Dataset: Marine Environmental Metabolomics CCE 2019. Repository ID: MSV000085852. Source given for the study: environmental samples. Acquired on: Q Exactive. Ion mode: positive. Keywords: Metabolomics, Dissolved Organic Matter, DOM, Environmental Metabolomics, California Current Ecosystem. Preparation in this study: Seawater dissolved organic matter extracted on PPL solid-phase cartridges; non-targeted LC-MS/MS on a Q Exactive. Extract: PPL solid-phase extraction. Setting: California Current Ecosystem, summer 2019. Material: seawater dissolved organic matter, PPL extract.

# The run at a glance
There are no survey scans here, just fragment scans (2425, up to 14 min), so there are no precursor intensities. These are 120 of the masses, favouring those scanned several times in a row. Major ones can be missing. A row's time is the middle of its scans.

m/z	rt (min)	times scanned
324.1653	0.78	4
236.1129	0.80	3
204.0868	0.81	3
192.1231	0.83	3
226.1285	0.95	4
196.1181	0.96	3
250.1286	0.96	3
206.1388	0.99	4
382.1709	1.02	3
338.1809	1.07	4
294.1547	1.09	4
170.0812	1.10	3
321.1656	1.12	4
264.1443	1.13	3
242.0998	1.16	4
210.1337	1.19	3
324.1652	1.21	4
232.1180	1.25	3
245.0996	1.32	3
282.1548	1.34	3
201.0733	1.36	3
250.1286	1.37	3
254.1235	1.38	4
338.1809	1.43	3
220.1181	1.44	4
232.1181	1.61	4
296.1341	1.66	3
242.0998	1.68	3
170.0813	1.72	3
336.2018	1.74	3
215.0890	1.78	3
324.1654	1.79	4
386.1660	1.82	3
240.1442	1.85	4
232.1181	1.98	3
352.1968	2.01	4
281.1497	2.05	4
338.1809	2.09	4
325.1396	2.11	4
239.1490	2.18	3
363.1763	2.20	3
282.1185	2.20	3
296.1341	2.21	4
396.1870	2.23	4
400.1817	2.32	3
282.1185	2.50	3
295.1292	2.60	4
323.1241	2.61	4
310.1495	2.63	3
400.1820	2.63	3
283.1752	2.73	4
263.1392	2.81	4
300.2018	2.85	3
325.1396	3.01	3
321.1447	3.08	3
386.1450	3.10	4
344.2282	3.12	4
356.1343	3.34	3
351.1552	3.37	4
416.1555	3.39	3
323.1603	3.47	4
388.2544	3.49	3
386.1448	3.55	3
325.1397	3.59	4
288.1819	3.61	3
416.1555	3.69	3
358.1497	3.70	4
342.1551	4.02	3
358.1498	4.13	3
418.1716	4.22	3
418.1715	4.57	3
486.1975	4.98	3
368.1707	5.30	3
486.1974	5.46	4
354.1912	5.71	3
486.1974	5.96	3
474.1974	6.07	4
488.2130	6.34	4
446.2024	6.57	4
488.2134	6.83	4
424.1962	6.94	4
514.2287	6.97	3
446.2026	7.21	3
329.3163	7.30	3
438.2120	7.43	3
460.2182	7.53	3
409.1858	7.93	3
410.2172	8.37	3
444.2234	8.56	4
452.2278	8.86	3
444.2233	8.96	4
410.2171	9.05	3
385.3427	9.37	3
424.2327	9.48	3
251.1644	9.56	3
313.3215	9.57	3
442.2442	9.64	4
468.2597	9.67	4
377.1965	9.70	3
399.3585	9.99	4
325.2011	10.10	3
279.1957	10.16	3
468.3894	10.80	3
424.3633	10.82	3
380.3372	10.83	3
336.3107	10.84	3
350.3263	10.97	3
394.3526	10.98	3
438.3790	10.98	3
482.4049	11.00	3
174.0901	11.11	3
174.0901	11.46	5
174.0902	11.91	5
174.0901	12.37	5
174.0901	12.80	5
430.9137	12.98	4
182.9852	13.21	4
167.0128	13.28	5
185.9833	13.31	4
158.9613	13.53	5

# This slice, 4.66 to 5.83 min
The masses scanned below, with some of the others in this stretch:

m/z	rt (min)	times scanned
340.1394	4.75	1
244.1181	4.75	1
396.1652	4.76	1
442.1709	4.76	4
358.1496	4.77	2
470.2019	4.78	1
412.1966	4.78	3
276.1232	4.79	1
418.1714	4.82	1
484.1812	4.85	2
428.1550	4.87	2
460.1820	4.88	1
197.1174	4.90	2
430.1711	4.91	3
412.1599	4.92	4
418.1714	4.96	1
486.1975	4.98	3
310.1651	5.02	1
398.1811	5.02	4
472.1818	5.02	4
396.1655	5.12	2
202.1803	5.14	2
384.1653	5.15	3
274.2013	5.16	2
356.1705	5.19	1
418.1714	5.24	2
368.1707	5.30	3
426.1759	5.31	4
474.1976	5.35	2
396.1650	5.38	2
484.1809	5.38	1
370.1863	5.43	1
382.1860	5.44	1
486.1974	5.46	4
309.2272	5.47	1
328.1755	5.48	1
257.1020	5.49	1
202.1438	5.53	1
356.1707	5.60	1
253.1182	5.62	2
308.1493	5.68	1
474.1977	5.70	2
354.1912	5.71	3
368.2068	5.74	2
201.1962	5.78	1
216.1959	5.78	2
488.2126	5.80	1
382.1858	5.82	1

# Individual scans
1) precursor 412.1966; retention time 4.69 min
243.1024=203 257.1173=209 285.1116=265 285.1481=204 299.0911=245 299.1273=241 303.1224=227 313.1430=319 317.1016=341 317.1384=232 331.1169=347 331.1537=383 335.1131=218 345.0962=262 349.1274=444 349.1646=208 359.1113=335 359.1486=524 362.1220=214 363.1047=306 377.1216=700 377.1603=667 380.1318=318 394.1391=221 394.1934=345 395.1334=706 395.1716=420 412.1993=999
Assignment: The ion is C20H30NO8+. This scan alone may not settle the call.

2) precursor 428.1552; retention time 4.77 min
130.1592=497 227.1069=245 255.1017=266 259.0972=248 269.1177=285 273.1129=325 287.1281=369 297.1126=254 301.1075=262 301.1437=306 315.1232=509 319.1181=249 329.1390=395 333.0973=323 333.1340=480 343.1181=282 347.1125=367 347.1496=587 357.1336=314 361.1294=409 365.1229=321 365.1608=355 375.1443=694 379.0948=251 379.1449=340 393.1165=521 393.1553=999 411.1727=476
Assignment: The ion is C19H26NO10+.

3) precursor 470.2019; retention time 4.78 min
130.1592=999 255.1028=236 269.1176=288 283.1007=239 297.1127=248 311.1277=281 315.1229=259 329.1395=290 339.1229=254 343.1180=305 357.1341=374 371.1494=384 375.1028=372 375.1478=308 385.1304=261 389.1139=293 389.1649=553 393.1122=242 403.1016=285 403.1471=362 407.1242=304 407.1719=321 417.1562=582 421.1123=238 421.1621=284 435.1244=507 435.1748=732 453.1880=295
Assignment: The ion is C22H32NO10+.

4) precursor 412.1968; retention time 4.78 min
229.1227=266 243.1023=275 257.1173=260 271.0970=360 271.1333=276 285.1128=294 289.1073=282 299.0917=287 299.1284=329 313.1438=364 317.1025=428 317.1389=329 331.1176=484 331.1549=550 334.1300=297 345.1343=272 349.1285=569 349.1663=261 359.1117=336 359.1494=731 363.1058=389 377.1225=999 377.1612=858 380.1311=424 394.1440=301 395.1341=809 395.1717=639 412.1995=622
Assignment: The ion is C20H30NO8+.
Peak formulas, by exact mass:
  229.1227 C15H17O2+ loss of C5H13NO6
  271.1333 C17H19O3+
  285.1128 C17H17O4+
  299.0917 C17H15O5+
  299.1284 C18H19O4+
  313.1438 C19H21O4+
  317.1025 C17H17O6+
  317.1389 C18H21O5+
  331.1176 C18H19O6+
  331.1549 C19H23O5+
  334.1300 C17H20NO6+
  345.1343 C19H21O6+
  349.1285 C18H21O7+
  349.1663 C19H25O6+ loss of CH5NO2
  359.1494 C20H23O6+ loss of 2 H2O + NH3
  377.1612 C20H25O7+ loss of H2O + NH3
  395.1717 C20H27O8+ loss of NH3
  412.1995 precursor

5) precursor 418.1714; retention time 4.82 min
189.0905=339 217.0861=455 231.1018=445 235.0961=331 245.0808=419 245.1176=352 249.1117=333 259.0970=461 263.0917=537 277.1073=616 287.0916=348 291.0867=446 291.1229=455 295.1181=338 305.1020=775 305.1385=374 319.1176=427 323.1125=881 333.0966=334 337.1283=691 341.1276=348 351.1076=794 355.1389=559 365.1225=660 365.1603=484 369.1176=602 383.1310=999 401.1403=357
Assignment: C18H28NO10+; most likely C18H24O10 as [M+NH4]+. No structure assigned.
Peak formulas, by exact mass:
  217.0861 C13H13O3+
  245.1176 C15H17O3+
  259.0970 C15H15O4+
  277.1073 C15H17O5+
  287.0916 C16H15O5+
  291.0867 C15H15O6+
  291.1229 C16H19O5+
  295.1181 C15H19O6+ loss of C3H9NO4
  305.1020 C16H17O6+
  305.1385 C17H21O5+
  319.1176 C17H19O6+
  323.1125 C16H19O7+
  337.1283 C17H21O7+
  351.1076 C17H19O8+
  355.1389 C17H23O8+ loss of CH5NO2

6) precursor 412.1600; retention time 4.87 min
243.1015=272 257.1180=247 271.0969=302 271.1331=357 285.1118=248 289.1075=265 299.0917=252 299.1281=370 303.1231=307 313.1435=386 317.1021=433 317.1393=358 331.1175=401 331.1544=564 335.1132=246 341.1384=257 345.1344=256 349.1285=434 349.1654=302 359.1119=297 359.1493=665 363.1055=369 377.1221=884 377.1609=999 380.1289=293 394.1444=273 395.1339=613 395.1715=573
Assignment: The ion is C19H26NO9+.

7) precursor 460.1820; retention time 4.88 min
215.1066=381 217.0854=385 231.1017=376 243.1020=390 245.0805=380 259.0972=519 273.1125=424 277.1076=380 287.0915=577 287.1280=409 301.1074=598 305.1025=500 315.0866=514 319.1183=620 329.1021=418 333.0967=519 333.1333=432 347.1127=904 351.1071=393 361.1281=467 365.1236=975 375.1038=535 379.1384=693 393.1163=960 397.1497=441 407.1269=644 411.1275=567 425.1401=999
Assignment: C20H30NO11+; most likely C20H26O11 as [M+NH4]+. No structure assigned.

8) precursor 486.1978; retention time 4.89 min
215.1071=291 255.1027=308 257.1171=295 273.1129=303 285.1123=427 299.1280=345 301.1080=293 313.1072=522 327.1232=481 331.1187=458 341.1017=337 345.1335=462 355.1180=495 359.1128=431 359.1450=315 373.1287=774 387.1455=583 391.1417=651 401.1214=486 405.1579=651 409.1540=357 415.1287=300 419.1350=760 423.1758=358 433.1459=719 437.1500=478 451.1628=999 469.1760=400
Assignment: The ion is C22H32NO11+.

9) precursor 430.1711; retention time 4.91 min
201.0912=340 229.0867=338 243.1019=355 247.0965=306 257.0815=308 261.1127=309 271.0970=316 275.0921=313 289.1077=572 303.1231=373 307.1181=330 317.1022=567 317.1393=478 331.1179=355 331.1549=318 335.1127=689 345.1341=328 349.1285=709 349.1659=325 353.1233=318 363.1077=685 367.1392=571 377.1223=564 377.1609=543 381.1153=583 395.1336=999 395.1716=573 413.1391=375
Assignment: C19H28NO10+; most likely C19H24O10 as [M+NH4]+. No structure assigned.
Peak formulas, by exact mass:
  201.0912 C13H13O2+
  229.0867 C14H13O3+
  247.0965 C14H15O4+ loss of C5H13NO6
  261.1127 C15H17O4+ loss of C4H11NO6
  271.0970 C16H15O4+
  289.1077 C16H17O5+
  303.1231 C17H19O5+
  307.1181 C16H19O6+ loss of C3H9NO4
  317.1022 C17H17O6+
  317.1393 C18H21O5+
  331.1179 C18H19O6+
  335.1127 C17H19O7+
  349.1285 C18H21O7+
  353.1233 C17H21O8+ loss of C2H7NO2
  363.1077 C18H19O8+
  367.1392 C18H23O8+ loss of CH5NO2

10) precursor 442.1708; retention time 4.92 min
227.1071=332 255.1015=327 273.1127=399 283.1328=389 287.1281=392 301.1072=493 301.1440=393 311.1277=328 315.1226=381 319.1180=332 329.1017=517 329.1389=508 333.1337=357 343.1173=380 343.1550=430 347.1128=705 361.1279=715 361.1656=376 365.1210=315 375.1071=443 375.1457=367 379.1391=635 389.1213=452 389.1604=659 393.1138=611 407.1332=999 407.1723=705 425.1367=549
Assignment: C20H28NO10+; most likely C20H24O10 as [M+NH4]+. No structure assigned.

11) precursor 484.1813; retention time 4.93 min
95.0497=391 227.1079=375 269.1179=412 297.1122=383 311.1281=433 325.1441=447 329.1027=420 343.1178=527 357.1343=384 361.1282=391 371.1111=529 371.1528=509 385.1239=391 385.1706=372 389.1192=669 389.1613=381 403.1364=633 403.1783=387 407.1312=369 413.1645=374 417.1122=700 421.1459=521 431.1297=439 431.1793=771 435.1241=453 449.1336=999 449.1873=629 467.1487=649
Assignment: Tentative composition C22H30NO11+.

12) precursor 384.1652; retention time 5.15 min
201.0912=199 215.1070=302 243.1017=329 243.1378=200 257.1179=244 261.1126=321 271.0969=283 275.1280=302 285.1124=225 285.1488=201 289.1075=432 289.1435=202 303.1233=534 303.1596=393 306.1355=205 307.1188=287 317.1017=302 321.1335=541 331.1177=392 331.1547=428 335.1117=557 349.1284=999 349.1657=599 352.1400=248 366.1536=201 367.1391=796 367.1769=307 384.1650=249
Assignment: The ion is C18H26NO8+.
Peak formulas, by exact mass:
  201.0912 C13H13O2+ loss of C5H13NO6
  215.1070 C14H15O2+ loss of C4H11NO6
  243.1017 C15H15O3+
  257.1179 C16H17O3+
  261.1126 C15H17O4+ loss of C3H9NO4
  271.0969 C16H15O4+
  275.1280 C16H19O4+ loss of C2H7NO4
  285.1124 C17H17O4+
  289.1075 C16H17O5+
  289.1435 C17H21O4+ loss of CH5NO4
  303.1233 C17H19O5+
  306.1355 C16H20NO5+ loss of C2H6O3
  307.1188 C16H19O6+ loss of C2H7NO2
  321.1335 C17H21O6+ loss of CH5NO2
  331.1177 C18H19O6+ loss of 2 H2O + NH3
  349.1284 C18H21O7+ loss of H2O + NH3
  352.1400 C17H22NO7+ loss of CH4O
  367.1391 C18H23O8+ loss of NH3
  384.1650 precursor

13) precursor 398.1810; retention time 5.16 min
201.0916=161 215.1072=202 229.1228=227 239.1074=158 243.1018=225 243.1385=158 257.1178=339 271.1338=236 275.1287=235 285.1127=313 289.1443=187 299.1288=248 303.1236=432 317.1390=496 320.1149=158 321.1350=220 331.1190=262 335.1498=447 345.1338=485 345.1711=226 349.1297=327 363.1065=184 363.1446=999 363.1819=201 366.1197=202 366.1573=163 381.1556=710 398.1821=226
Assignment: C19H28NO8+; most likely C19H24O8 as [M+NH4]+. No structure assigned.
Peak formulas, by exact mass:
  201.0916 C13H13O2+ loss of C6H15NO6
  215.1072 C14H15O2+ loss of C5H13NO6
  229.1228 C15H17O2+ loss of C4H11NO6
  239.1074 C16H15O2+
  243.1385 C16H19O2+ loss of C3H9NO6
  257.1178 C16H17O3+
  271.1338 C17H19O3+
  275.1287 C16H19O4+ loss of C3H9NO4
  285.1127 C17H17O4+
  289.1443 C17H21O4+ loss of C2H7NO4
  299.1288 C18H19O4+
  303.1236 C17H19O5+
  317.1390 C18H21O5+
  320.1149 C16H18NO6+
  321.1350 C17H21O6+ loss of C2H7NO2
  331.1190 C18H19O6+
  335.1498 C18H23O6+ loss of CH5NO2
  345.1338 C19H21O6+ loss of 2 H2O + NH3
  349.1297 C18H21O7+
  363.1446 C19H23O7+ loss of H2O + NH3
  366.1573 C18H24NO7+ loss of CH4O
  381.1556 C19H25O8+ loss of NH3
  398.1821 precursor

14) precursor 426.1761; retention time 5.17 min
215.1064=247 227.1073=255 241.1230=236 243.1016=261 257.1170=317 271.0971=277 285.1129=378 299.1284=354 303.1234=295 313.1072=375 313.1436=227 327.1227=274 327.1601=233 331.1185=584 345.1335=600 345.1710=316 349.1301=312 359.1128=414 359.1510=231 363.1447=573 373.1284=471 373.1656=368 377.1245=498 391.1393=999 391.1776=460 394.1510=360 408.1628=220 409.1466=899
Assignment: The ion is C20H28NO9+.
Peak formulas, by exact mass:
  215.1064 C14H15O2+
  227.1073 C15H15O2+ loss of C5H13NO7
  241.1230 C16H17O2+ loss of C4H11NO7
  243.1016 C15H15O3+ loss of C5H13NO6
  285.1129 C17H17O4+
  299.1284 C18H19O4+
  303.1234 C17H19O5+ loss of C3H9NO4
  313.1072 C18H17O5+
  313.1436 C19H21O4+
  327.1227 C19H19O5+
  331.1185 C18H19O6+
  345.1335 C19H21O6+
  349.1301 C18H21O7+ loss of C2H7NO2
  359.1128 C19H19O7+
  363.1447 C19H23O7+ loss of CH5NO2
  373.1284 C20H21O7+ loss of 2 H2O + NH3
  377.1245 C19H21O8+
  391.1393 C20H23O8+ loss of H2O + NH3
  394.1510 C19H24NO8+ loss of CH4O

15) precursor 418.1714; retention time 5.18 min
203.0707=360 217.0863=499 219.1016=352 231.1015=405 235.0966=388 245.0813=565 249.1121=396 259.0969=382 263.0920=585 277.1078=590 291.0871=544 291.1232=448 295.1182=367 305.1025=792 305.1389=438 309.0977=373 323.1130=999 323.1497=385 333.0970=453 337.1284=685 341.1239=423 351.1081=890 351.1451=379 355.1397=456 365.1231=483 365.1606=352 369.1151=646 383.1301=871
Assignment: C18H28NO10+; most likely C18H24O10 as [M+NH4]+. No structure assigned.
Peak formulas, by exact mass:
  203.0707 C12H11O3+
  217.0863 C13H13O3+
  219.1016 C13H15O3+ loss of C5H13NO7
  235.0966 C13H15O4+ loss of C5H13NO6
  249.1121 C14H17O4+ loss of C4H11NO6
  259.0969 C15H15O4+
  277.1078 C15H17O5+
  291.0871 C15H15O6+
  291.1232 C16H19O5+
  295.1182 C15H19O6+ loss of C3H9NO4
  305.1025 C16H17O6+
  305.1389 C17H21O5+
  309.0977 C15H17O7+
  323.1130 C16H19O7+
  323.1497 C17H23O6+ loss of CH5NO4
  333.0970 C17H17O7+
  337.1284 C17H21O7+
  341.1239 C16H21O8+ loss of C2H7NO2
  351.1081 C17H19O8+
  355.1397 C17H23O8+ loss of CH5NO2
  365.1231 C18H21O8+ loss of 2 H2O + NH3

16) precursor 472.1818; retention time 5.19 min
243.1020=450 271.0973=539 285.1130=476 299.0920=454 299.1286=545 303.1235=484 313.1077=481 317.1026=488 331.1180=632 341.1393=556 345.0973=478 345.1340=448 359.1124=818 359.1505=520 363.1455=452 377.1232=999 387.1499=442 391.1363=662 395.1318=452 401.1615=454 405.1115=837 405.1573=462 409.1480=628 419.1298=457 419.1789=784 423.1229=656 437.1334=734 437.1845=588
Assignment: The ion is C21H30NO11+.
Peak formulas, by exact mass:
  243.1020 C15H15O3+
  299.1286 C18H19O4+
  303.1235 C17H19O5+ loss of C4H11NO6
  313.1077 C18H17O5+
  331.1180 C18H19O6+
  341.1393 C20H21O5+
  345.0973 C18H17O7+
  345.1340 C19H21O6+
  359.1505 C20H23O6+
  363.1455 C19H23O7+ loss of C2H7NO4
  377.1232 C19H21O8+
  419.1789 C18H29NO10+•

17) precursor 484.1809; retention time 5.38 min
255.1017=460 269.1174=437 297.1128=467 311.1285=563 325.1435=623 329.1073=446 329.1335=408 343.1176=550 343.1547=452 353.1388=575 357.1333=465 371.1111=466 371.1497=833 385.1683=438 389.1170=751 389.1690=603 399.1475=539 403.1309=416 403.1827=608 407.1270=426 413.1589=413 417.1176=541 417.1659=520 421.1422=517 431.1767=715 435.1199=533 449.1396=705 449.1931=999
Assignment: Tentative composition C22H30NO11+.

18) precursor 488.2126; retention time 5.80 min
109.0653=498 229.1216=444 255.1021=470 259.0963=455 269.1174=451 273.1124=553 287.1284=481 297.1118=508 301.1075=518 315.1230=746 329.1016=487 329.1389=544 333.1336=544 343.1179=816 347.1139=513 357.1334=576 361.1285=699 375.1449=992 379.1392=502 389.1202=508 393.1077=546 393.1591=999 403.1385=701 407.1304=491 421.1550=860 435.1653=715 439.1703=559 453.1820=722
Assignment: Tentative composition C22H34NO11+.

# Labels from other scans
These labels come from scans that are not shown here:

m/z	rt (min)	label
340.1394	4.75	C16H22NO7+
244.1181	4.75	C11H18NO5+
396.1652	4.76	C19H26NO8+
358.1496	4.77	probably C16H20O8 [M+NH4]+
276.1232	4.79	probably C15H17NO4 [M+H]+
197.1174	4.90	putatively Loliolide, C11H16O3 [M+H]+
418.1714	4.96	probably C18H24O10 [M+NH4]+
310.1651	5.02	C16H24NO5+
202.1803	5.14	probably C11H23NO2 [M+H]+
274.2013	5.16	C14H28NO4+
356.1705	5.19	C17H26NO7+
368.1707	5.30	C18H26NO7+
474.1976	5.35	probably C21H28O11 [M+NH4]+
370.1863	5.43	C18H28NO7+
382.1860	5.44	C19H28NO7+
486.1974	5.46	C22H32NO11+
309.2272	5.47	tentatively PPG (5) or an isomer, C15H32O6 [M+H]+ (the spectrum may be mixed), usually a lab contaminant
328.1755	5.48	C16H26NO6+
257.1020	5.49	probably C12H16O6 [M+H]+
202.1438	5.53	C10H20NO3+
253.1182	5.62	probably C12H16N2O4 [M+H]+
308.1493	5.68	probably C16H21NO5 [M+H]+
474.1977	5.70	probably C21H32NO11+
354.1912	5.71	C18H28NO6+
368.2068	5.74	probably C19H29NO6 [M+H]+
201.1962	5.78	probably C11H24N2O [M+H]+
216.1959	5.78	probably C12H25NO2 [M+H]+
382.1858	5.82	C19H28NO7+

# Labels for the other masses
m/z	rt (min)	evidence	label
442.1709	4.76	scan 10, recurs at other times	probably C20H24O10 [M+NH4]+ (perhaps background, or a peak's tail)
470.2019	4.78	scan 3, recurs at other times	probably C22H32NO10+ (perhaps background, or a peak's tail)
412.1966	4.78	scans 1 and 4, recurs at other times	probably C20H30NO8+ (perhaps background, or a peak's tail)
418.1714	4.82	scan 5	probably C18H24O10 [M+NH4]+
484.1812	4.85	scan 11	tentatively C22H30NO11+
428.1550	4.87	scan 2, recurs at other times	probably C19H26NO10+ (perhaps background, or a peak's tail)
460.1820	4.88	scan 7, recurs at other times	probably C20H26O11 [M+NH4]+ (perhaps background, or a peak's tail)
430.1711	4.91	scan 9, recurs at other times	probably C19H24O10 [M+NH4]+ (perhaps background, or a peak's tail)
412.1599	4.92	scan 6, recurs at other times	probably C19H26NO9+ (perhaps background, or a peak's tail)
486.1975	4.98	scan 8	probably C22H32NO11+
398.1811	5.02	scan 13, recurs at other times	probably C19H24O8 [M+NH4]+ (perhaps background, or a peak's tail)
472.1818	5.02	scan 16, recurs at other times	C21H30NO11+ (perhaps background, or a peak's tail)
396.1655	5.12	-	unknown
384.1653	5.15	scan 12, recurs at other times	C18H26NO8+ (perhaps background, or a peak's tail)
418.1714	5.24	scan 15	probably C18H24O10 [M+NH4]+
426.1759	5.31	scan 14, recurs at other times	C20H28NO9+ (perhaps background, or a peak's tail)
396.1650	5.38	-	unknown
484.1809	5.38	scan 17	tentatively C22H30NO11+
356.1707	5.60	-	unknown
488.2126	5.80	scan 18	tentatively C22H34NO11+